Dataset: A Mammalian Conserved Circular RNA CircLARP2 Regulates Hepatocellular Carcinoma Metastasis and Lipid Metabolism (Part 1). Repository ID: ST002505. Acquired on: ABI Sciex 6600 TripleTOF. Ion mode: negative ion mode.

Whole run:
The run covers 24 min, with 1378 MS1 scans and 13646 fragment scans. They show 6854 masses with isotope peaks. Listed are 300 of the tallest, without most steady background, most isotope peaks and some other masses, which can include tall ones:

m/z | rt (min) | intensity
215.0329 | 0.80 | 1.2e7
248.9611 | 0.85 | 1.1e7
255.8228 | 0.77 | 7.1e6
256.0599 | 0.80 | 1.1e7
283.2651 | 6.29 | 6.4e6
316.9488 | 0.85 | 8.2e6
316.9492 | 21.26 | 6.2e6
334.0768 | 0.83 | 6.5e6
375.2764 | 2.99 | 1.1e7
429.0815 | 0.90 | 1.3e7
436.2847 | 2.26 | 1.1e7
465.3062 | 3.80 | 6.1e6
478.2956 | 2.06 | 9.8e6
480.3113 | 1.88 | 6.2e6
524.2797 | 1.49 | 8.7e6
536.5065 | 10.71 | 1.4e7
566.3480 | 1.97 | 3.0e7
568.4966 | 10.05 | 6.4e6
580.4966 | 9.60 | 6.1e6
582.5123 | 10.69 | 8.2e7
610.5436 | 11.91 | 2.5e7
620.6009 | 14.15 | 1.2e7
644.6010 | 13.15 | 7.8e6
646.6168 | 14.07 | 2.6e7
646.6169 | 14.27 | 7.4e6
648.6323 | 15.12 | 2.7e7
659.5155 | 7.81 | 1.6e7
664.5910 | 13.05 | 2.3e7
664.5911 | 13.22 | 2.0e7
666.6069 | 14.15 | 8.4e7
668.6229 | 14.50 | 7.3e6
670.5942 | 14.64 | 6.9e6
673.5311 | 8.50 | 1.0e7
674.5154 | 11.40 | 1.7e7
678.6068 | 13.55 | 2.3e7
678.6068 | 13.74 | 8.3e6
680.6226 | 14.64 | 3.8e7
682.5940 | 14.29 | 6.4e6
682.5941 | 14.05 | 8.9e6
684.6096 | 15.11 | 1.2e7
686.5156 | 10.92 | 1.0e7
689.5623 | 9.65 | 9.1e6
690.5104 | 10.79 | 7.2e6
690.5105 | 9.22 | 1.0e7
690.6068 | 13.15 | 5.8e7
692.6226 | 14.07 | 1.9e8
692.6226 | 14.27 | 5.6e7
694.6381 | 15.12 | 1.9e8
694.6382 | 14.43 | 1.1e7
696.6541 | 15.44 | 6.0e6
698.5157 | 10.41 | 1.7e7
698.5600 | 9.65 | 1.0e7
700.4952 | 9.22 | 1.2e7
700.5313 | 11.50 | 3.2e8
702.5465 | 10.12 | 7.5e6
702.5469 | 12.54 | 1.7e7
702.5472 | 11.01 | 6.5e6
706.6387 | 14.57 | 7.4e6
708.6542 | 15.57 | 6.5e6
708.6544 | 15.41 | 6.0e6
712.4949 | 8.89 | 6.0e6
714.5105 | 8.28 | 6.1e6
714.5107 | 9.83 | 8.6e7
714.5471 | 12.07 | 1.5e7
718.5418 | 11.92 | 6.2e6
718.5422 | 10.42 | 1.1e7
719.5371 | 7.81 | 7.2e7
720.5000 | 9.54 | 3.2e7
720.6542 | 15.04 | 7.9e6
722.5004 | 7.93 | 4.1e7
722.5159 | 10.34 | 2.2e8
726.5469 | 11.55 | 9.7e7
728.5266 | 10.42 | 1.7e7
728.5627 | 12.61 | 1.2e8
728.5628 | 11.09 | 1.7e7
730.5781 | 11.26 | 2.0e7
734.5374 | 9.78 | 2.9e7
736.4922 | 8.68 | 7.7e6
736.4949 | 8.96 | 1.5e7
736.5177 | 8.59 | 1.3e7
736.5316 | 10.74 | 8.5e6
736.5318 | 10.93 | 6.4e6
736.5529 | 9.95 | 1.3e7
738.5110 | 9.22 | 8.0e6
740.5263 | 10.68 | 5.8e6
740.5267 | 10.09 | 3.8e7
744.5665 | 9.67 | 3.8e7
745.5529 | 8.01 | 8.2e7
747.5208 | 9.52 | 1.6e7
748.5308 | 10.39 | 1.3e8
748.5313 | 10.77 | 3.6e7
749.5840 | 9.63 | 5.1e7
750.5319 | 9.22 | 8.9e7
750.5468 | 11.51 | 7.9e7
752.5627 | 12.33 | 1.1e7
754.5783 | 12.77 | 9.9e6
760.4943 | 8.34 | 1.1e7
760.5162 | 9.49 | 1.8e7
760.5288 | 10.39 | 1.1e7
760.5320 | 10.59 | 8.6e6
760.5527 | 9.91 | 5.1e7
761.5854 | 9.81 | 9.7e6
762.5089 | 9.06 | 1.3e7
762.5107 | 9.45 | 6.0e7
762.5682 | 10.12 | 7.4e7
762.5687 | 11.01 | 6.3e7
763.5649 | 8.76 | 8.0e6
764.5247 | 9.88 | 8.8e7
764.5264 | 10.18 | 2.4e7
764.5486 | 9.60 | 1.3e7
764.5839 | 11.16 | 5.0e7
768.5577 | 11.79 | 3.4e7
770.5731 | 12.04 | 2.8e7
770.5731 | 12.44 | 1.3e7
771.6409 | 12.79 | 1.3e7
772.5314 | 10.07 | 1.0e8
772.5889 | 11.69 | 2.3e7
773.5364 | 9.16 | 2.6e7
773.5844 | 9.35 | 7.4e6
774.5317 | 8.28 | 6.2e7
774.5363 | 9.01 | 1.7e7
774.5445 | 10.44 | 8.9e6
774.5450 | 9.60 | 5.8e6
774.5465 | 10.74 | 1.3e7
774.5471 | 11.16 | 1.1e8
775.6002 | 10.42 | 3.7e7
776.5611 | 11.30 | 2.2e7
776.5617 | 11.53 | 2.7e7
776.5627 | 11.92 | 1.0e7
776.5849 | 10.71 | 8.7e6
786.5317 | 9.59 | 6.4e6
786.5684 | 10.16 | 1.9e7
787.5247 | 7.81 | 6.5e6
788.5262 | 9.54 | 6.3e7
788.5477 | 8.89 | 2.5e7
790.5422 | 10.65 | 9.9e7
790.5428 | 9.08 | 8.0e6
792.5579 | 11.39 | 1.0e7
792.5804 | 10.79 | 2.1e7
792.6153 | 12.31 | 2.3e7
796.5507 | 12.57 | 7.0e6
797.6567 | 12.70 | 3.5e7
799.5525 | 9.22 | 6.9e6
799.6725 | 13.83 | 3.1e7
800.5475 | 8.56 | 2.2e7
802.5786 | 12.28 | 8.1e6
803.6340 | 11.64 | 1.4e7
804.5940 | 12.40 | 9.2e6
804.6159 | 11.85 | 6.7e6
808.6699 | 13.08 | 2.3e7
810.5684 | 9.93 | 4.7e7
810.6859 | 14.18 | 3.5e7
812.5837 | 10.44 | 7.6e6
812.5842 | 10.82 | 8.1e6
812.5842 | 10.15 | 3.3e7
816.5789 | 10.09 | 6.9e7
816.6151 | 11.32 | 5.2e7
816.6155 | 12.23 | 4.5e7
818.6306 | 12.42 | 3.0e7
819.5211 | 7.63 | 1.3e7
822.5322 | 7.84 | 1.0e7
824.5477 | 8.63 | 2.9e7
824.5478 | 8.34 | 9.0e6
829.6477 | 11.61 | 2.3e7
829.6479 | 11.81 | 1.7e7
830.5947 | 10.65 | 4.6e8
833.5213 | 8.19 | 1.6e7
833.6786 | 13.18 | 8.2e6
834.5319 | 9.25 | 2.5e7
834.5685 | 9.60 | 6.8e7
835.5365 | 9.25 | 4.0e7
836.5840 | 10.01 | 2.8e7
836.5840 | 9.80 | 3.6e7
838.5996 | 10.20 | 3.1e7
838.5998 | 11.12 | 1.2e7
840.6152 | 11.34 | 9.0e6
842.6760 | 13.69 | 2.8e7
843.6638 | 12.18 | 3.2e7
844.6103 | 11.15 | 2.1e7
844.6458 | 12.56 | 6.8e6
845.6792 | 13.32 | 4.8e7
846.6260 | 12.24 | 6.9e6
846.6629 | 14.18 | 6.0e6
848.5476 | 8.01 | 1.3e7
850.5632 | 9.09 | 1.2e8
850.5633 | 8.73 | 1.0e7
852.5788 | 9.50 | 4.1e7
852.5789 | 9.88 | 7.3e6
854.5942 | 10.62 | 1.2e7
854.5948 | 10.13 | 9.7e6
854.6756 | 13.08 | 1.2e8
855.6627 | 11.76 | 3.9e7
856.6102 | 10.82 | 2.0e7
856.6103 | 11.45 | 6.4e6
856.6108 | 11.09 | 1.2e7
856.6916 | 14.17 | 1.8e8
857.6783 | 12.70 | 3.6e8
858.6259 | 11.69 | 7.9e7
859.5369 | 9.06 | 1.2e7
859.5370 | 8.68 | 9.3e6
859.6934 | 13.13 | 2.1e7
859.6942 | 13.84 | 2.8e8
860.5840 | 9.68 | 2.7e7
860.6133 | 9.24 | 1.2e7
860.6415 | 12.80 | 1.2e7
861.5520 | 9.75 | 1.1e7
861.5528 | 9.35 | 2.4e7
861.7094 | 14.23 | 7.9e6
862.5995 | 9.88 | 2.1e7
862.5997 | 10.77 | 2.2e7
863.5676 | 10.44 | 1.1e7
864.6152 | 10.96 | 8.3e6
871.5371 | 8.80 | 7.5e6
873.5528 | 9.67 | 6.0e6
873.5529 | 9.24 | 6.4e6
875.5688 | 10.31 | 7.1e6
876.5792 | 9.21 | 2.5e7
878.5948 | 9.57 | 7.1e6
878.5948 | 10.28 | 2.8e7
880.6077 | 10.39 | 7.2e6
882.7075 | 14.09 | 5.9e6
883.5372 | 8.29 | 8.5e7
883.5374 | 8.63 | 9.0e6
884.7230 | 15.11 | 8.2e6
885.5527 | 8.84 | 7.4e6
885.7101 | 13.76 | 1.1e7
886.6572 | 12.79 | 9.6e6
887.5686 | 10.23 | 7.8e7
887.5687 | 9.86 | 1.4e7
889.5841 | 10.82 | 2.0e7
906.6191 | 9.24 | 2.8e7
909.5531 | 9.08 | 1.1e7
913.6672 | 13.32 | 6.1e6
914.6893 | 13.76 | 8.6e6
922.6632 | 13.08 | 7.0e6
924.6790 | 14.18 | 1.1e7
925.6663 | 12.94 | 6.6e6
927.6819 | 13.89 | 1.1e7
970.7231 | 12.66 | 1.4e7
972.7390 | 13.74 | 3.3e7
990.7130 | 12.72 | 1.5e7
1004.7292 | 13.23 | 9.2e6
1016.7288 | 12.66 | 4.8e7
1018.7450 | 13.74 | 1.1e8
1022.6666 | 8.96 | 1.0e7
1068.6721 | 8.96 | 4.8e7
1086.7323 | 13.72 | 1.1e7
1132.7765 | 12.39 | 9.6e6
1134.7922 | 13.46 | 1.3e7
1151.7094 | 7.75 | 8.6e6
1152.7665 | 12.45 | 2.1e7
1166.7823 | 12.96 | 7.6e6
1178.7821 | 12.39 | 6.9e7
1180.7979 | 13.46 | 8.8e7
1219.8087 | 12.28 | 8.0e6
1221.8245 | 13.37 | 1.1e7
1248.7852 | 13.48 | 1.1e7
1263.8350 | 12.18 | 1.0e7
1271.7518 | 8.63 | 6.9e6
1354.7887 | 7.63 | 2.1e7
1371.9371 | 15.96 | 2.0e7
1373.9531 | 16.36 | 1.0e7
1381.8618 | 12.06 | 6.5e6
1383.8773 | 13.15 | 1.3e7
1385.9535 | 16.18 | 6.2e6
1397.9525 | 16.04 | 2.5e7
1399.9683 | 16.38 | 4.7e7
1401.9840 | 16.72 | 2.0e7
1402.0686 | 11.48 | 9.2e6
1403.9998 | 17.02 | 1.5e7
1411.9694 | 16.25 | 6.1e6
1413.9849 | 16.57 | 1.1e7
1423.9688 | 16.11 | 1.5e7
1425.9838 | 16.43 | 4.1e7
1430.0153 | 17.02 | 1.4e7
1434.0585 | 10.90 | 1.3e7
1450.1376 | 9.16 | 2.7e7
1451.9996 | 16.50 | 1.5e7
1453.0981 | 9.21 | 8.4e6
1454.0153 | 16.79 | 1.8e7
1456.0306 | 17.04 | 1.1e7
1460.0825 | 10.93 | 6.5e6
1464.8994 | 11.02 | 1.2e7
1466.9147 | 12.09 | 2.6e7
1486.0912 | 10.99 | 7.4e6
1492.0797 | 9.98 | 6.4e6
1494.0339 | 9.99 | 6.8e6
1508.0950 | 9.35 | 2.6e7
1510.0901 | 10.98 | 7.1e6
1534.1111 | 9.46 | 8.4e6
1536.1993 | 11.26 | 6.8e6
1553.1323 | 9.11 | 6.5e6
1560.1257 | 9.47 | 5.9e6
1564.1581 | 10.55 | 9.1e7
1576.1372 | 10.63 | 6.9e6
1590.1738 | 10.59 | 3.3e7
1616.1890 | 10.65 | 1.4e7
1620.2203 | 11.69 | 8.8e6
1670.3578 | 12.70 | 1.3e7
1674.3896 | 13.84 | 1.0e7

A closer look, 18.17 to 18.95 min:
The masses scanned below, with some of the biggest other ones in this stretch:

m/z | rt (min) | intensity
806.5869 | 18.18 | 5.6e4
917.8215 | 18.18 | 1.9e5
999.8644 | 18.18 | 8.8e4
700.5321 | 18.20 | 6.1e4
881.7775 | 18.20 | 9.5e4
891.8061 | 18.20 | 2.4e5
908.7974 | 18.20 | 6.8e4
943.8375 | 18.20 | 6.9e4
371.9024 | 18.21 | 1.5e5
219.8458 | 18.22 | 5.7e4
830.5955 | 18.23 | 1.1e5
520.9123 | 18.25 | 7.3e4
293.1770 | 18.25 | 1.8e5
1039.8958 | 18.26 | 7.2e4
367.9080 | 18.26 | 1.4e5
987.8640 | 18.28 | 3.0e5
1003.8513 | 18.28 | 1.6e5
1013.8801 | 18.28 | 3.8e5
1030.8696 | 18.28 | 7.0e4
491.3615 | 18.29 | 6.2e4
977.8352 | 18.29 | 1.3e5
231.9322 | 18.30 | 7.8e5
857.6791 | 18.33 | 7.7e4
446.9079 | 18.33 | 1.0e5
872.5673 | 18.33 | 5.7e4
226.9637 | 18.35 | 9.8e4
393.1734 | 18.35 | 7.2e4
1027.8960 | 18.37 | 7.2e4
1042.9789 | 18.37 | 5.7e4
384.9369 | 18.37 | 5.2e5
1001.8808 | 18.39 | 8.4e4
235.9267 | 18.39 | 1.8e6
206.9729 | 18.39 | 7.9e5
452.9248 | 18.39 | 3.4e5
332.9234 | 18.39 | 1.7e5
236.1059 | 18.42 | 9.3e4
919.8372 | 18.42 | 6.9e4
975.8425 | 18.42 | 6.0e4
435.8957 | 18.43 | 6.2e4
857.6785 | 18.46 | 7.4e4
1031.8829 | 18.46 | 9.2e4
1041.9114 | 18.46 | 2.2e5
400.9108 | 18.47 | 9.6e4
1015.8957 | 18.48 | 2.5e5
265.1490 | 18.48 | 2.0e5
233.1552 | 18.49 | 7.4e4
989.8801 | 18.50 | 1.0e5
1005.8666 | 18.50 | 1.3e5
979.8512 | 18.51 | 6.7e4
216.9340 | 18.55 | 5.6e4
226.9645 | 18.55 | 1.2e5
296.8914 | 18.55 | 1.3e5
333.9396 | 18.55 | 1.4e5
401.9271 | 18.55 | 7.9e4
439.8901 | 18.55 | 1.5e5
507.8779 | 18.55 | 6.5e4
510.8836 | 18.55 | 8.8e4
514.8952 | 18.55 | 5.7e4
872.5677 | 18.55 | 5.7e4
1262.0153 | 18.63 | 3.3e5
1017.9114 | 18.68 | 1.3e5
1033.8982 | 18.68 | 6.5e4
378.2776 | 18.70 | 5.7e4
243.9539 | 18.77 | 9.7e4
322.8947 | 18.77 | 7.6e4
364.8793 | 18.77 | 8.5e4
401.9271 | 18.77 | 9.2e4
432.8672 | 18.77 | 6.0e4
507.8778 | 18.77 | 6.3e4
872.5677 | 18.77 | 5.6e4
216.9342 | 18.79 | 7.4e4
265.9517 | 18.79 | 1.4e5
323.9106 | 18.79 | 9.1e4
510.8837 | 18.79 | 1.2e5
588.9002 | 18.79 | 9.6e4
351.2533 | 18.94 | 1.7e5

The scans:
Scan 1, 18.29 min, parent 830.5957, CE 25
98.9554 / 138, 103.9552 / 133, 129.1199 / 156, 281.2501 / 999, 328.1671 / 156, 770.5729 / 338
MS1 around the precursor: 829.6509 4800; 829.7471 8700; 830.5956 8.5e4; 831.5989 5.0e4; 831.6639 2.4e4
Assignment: phosphatidylcholine; PC 18:1_18:1; C44H84NO8P; [M+HCOO]-.
Peak formulas, by exact mass: 770.5729: C43H81NO8P-; 281.2501: C18H33O2-

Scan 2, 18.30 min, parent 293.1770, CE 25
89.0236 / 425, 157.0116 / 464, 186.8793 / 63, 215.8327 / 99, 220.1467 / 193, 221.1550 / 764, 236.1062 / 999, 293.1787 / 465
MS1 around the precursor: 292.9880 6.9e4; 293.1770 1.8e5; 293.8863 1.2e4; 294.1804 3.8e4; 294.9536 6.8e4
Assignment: C17H25O4-; most likely C17H26O4 as [M-H]-. No structure assigned. Confidence 0.97.
Peak formulas, by exact mass: 293.1787: C17H25O4- precursor; 236.1062: C13H16O4-•; 221.1550: C14H21O2-; 220.1467: C14H20O2-•

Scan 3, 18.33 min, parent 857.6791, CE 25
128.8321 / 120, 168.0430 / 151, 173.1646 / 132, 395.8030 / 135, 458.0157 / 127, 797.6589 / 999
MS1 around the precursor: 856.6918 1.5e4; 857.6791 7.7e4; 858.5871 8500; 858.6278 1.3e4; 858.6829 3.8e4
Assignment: Fragments are those of a sphingomyelin. Mass fits SM 42:2;O2, C47H93N2O6P, as [M+HCOO]-.
Peak formulas, by exact mass: 797.6589: C46H90N2O6P-; 168.0430: C4H11NO4P-

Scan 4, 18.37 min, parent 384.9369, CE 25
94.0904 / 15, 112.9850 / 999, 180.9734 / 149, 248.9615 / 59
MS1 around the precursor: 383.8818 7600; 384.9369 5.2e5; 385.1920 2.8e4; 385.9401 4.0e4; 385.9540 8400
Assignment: Likely salt cluster ion: C6O6F9Na2-. Confidence 0.96.

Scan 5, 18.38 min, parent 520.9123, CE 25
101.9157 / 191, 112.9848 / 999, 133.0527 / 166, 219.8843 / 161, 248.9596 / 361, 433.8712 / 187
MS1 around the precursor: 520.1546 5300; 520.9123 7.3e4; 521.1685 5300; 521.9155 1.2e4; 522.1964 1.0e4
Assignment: Likely inorganic or metal-containing ion. Confidence 0.65.

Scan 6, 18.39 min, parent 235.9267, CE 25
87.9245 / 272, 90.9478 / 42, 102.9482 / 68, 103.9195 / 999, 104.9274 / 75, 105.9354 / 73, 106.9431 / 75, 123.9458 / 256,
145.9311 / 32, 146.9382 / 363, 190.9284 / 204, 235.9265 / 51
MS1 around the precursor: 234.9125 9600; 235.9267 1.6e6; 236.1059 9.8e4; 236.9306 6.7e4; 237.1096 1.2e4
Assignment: Likely inorganic or metal-containing ion. Confidence 0.80.

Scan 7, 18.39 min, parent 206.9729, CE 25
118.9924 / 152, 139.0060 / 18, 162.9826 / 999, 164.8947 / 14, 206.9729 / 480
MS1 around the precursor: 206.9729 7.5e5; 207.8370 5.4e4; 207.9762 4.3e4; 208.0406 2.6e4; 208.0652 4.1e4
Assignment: Likely inorganic or metal-containing ion. Confidence 0.80.

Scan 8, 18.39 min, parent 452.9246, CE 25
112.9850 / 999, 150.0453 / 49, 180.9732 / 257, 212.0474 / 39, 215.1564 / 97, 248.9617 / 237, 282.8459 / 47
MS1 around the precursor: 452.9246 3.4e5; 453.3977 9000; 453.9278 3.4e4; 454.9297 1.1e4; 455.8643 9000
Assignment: Likely inorganic or metal-containing ion. Confidence 0.80.

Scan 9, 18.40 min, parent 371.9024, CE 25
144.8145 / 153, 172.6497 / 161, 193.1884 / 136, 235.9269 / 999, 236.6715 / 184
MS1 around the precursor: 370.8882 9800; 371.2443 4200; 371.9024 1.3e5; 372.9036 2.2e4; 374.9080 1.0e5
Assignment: Likely inorganic or metal-containing ion. This scan alone may not settle the call. Confidence 0.78.

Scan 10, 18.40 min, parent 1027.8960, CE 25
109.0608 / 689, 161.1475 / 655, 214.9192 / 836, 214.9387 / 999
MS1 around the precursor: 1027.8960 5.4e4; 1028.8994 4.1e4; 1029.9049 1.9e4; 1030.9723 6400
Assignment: Ion formula probably C65H119O8-. This scan alone may not settle the call. Much of the strong signal is not assigned to this ion.

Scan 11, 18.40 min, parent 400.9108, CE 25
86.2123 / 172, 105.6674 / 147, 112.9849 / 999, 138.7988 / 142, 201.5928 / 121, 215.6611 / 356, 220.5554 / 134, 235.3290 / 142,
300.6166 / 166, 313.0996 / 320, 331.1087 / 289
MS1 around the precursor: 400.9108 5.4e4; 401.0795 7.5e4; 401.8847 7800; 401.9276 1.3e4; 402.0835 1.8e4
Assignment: Likely inorganic or metal-containing ion. This scan alone may not settle the call. Confidence 0.78. The spectrum may be mixed.

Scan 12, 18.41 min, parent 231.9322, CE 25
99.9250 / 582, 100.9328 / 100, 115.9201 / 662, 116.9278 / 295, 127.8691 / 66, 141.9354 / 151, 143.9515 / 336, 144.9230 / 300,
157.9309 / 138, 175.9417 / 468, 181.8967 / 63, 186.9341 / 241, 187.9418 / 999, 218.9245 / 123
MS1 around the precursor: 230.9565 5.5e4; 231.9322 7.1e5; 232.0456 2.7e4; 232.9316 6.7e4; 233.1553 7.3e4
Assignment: Likely inorganic or metal-containing ion. Confidence 0.80.

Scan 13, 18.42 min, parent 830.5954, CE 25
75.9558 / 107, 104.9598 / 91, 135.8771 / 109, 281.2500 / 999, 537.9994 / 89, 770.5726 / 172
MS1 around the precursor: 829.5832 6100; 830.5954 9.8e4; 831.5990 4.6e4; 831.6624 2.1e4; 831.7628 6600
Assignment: The fragments point to phosphatidylcholine: PC 18:1_18:1, C44H84NO8P, [M+HCOO]-. Double-bond positions are not determined.
Peak formulas, by exact mass: 770.5726: C43H81NO8P-; 281.2500: C18H33O2-

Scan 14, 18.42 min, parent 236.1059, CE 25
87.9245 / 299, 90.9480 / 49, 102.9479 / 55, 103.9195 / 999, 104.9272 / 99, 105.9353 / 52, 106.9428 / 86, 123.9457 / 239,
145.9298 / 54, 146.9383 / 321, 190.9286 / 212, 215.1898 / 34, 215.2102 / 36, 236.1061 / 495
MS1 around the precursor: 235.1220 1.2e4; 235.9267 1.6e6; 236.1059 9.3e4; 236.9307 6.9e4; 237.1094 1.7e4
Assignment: Likely inorganic or metal-containing ion. Confidence 0.80. The spectrum may be mixed.

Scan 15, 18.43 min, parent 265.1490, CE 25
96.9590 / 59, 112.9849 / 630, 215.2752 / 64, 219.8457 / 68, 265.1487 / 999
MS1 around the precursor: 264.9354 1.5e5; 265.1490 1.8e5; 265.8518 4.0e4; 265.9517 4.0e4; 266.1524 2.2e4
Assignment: Ion formula probably C12H25O4S-.

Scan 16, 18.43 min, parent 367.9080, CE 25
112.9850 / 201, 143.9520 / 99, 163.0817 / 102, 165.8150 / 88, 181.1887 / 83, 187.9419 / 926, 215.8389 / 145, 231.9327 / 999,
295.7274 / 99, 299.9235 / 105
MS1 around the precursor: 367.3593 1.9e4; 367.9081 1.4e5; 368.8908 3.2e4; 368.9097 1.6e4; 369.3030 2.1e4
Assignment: Likely inorganic or metal-containing ion. Confidence 0.80.

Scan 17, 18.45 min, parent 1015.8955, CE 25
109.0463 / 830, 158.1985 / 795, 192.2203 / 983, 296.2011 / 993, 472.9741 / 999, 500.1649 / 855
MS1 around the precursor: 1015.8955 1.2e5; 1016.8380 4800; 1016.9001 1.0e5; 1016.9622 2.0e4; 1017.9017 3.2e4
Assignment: Ion formula probably C64H119O8-. This scan alone may not settle the call. Much of the strong signal is not assigned to this ion.

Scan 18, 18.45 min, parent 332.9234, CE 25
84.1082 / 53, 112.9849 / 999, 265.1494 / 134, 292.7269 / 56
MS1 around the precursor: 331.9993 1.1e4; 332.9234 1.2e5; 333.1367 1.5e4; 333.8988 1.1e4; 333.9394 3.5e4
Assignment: Likely inorganic or metal-containing ion. Confidence 0.65.

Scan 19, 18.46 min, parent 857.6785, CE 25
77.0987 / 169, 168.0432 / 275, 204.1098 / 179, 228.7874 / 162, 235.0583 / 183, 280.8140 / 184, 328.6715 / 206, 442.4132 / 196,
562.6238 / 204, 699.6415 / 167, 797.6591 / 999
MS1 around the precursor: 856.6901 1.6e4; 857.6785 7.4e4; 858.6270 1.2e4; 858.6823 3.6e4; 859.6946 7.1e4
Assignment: [M+HCOO]- of SM 42:2;O2, C47H93N2O6P (rule-based lipid annotation).
Peak formulas, by exact mass: 699.6415: C45H83N2O3-; 168.0432: C4H11NO4P-

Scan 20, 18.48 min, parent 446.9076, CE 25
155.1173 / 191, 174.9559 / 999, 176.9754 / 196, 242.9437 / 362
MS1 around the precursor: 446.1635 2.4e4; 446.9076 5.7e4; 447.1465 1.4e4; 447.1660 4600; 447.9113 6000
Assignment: Likely inorganic or metal-containing ion. Confidence 0.65.

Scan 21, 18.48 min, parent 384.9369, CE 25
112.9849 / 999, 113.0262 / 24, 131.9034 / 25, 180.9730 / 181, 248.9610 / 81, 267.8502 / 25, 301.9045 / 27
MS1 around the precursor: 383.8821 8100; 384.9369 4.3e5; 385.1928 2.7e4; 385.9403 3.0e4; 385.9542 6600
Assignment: Likely salt cluster ion: C6O6F9Na2-. Confidence 0.96.

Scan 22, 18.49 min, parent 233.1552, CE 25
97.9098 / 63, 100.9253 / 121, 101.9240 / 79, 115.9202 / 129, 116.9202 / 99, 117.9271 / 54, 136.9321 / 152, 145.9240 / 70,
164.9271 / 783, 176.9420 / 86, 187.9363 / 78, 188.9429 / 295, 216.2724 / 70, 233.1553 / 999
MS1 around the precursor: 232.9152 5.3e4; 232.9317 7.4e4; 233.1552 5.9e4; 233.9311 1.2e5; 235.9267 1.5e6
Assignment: Likely inorganic or metal-containing ion. Confidence 0.80. The spectrum may be mixed.

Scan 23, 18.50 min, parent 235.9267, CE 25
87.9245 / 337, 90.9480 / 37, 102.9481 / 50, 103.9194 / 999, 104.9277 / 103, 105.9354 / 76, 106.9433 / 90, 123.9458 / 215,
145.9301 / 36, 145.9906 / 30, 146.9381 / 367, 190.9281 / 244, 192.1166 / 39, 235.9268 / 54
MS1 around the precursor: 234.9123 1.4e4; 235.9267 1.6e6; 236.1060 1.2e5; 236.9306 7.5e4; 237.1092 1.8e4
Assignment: Likely inorganic or metal-containing ion. Confidence 0.80.

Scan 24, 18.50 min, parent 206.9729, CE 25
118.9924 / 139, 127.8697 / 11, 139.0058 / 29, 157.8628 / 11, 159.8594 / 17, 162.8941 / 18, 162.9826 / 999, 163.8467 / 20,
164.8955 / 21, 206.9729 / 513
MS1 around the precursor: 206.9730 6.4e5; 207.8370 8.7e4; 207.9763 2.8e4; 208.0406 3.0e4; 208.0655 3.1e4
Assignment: Likely inorganic or metal-containing ion. Confidence 0.80.

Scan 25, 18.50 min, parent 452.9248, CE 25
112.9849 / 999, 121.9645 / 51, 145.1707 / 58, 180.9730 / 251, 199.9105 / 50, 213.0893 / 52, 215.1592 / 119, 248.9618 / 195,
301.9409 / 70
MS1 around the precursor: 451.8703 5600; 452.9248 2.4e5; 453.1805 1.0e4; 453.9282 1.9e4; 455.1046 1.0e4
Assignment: Likely inorganic or metal-containing ion. Confidence 0.80.

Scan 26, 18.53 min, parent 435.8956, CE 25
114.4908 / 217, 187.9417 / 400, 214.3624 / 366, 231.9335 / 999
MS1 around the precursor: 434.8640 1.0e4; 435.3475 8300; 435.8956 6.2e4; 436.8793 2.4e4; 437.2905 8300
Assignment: Likely inorganic or metal-containing ion. This scan alone may not settle the call. Confidence 0.78.

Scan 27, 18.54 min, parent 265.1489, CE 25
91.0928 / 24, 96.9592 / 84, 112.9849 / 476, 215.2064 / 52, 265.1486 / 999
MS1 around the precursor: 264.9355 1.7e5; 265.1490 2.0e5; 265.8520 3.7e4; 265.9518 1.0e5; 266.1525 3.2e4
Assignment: Likely inorganic or metal-containing ion. This scan alone may not settle the call. Confidence 0.78.

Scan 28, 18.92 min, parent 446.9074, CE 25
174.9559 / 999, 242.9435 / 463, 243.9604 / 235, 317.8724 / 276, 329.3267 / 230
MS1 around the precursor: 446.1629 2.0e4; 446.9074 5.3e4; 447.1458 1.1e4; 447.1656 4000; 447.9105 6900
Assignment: Likely inorganic or metal-containing ion. Confidence 0.65.

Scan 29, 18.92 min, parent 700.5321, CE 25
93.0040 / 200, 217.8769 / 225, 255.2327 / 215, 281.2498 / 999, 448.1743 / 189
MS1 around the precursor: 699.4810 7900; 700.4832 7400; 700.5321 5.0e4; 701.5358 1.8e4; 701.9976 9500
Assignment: Ion formula probably C39H75NO7P-. Confidence 0.67.
Possible structures for C39H76NO7P [M-H]- (probability): CCCCCCCCC=CCCCCCCCC(=O)OC(COC(=O)CCCCCCCCCCCCCCC)COP(=O)(O)CCN 8%; not listed 92%
Peak formulas, by exact mass: 281.2498: C18H33O2-

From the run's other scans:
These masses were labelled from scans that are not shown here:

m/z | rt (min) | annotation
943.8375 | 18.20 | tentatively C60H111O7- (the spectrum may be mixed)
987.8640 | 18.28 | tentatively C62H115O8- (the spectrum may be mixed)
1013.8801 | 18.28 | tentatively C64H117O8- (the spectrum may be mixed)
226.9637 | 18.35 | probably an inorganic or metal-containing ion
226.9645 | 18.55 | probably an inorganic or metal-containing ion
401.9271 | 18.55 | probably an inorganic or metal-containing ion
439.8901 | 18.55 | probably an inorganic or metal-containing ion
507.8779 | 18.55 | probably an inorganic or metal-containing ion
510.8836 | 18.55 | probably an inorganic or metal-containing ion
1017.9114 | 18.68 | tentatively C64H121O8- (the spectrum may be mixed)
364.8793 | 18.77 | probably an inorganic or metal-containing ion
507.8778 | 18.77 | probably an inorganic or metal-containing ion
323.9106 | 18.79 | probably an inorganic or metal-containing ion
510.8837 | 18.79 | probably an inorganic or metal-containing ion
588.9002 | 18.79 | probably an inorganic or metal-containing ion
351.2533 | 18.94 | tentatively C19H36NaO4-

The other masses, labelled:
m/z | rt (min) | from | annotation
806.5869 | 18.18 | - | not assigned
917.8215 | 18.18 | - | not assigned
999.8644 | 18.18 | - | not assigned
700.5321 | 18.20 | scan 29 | tentatively C39H75NO7P-
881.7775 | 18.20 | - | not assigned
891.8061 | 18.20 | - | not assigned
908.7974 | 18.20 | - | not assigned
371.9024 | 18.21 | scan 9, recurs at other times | probably an inorganic or metal-containing ion (perhaps background, or a peak's tail)
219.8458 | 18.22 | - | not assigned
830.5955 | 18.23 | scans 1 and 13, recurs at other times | PC 18:1_18:1, C44H84NO8P [M+HCOO]- (perhaps background, or a peak's tail)
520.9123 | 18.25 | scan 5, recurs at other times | probably an inorganic or metal-containing ion (perhaps background, or a peak's tail)
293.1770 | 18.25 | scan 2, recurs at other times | probably C17H26O4 [M-H]- (perhaps background, or a peak's tail)
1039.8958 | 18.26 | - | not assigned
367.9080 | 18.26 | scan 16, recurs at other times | probably an inorganic or metal-containing ion (perhaps background, or a peak's tail)
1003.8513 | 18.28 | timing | probably [M+Cl]- of the molecule that gives 1013.8801 (tentatively C63H116O6)
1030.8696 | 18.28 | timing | probably [M+NO3]- of the molecule that gives 1013.8801 (tentatively C63H116O6)
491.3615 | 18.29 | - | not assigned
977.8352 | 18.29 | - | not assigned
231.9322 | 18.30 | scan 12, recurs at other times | probably an inorganic or metal-containing ion (perhaps background, or a peak's tail)
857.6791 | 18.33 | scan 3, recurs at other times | SM 42:2;O2, C47H93N2O6P [M+HCOO]- (perhaps background, or a peak's tail)
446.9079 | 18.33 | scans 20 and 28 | probably an inorganic or metal-containing ion
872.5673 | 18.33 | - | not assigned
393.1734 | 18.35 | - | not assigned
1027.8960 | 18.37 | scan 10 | tentatively C65H119O8- (the spectrum may be mixed)
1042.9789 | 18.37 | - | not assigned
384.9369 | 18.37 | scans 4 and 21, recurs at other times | probably a salt cluster ion (perhaps background, or a peak's tail)
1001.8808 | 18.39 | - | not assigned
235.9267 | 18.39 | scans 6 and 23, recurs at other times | probably an inorganic or metal-containing ion (perhaps background, or a peak's tail)
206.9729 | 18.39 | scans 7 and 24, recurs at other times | probably an inorganic or metal-containing ion (perhaps background, or a peak's tail)
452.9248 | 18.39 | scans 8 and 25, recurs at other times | probably an inorganic or metal-containing ion (perhaps background, or a peak's tail)
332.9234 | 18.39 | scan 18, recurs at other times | probably an inorganic or metal-containing ion (perhaps background, or a peak's tail)
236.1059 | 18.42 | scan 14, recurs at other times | probably an inorganic or metal-containing ion (perhaps background, or a peak's tail)
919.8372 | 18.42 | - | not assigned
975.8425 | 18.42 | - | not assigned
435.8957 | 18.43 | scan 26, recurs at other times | probably an inorganic or metal-containing ion (perhaps background, or a peak's tail)
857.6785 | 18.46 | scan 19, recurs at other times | SM 42:2;O2, C47H93N2O6P [M+HCOO]- (perhaps background, or a peak's tail)
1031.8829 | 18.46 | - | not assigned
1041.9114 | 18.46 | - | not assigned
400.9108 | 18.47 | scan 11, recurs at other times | probably an inorganic or metal-containing ion (perhaps background, or a peak's tail)
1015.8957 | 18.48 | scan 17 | tentatively C64H119O8- (the spectrum may be mixed)
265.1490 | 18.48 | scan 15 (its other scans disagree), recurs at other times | tentatively C12H25O4S- (perhaps background, or a peak's tail)
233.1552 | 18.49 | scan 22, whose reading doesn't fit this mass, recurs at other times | not assigned (perhaps background, or a peak's tail)
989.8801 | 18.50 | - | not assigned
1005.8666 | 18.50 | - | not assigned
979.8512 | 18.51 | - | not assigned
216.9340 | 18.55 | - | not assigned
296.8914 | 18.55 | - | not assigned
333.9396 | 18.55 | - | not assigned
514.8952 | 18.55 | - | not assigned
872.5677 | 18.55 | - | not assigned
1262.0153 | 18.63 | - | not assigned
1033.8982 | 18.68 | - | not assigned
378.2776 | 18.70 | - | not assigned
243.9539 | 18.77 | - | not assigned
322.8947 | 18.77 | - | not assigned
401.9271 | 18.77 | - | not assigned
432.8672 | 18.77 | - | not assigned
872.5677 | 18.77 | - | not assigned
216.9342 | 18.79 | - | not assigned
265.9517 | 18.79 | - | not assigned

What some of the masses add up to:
- At 18.28 min, 3 masses probably come from one molecule, C63H116O6: 1013.8801 [M+HCOO]-, 1003.8513 [M+Cl]- and 1030.8696 [M+NO3]-.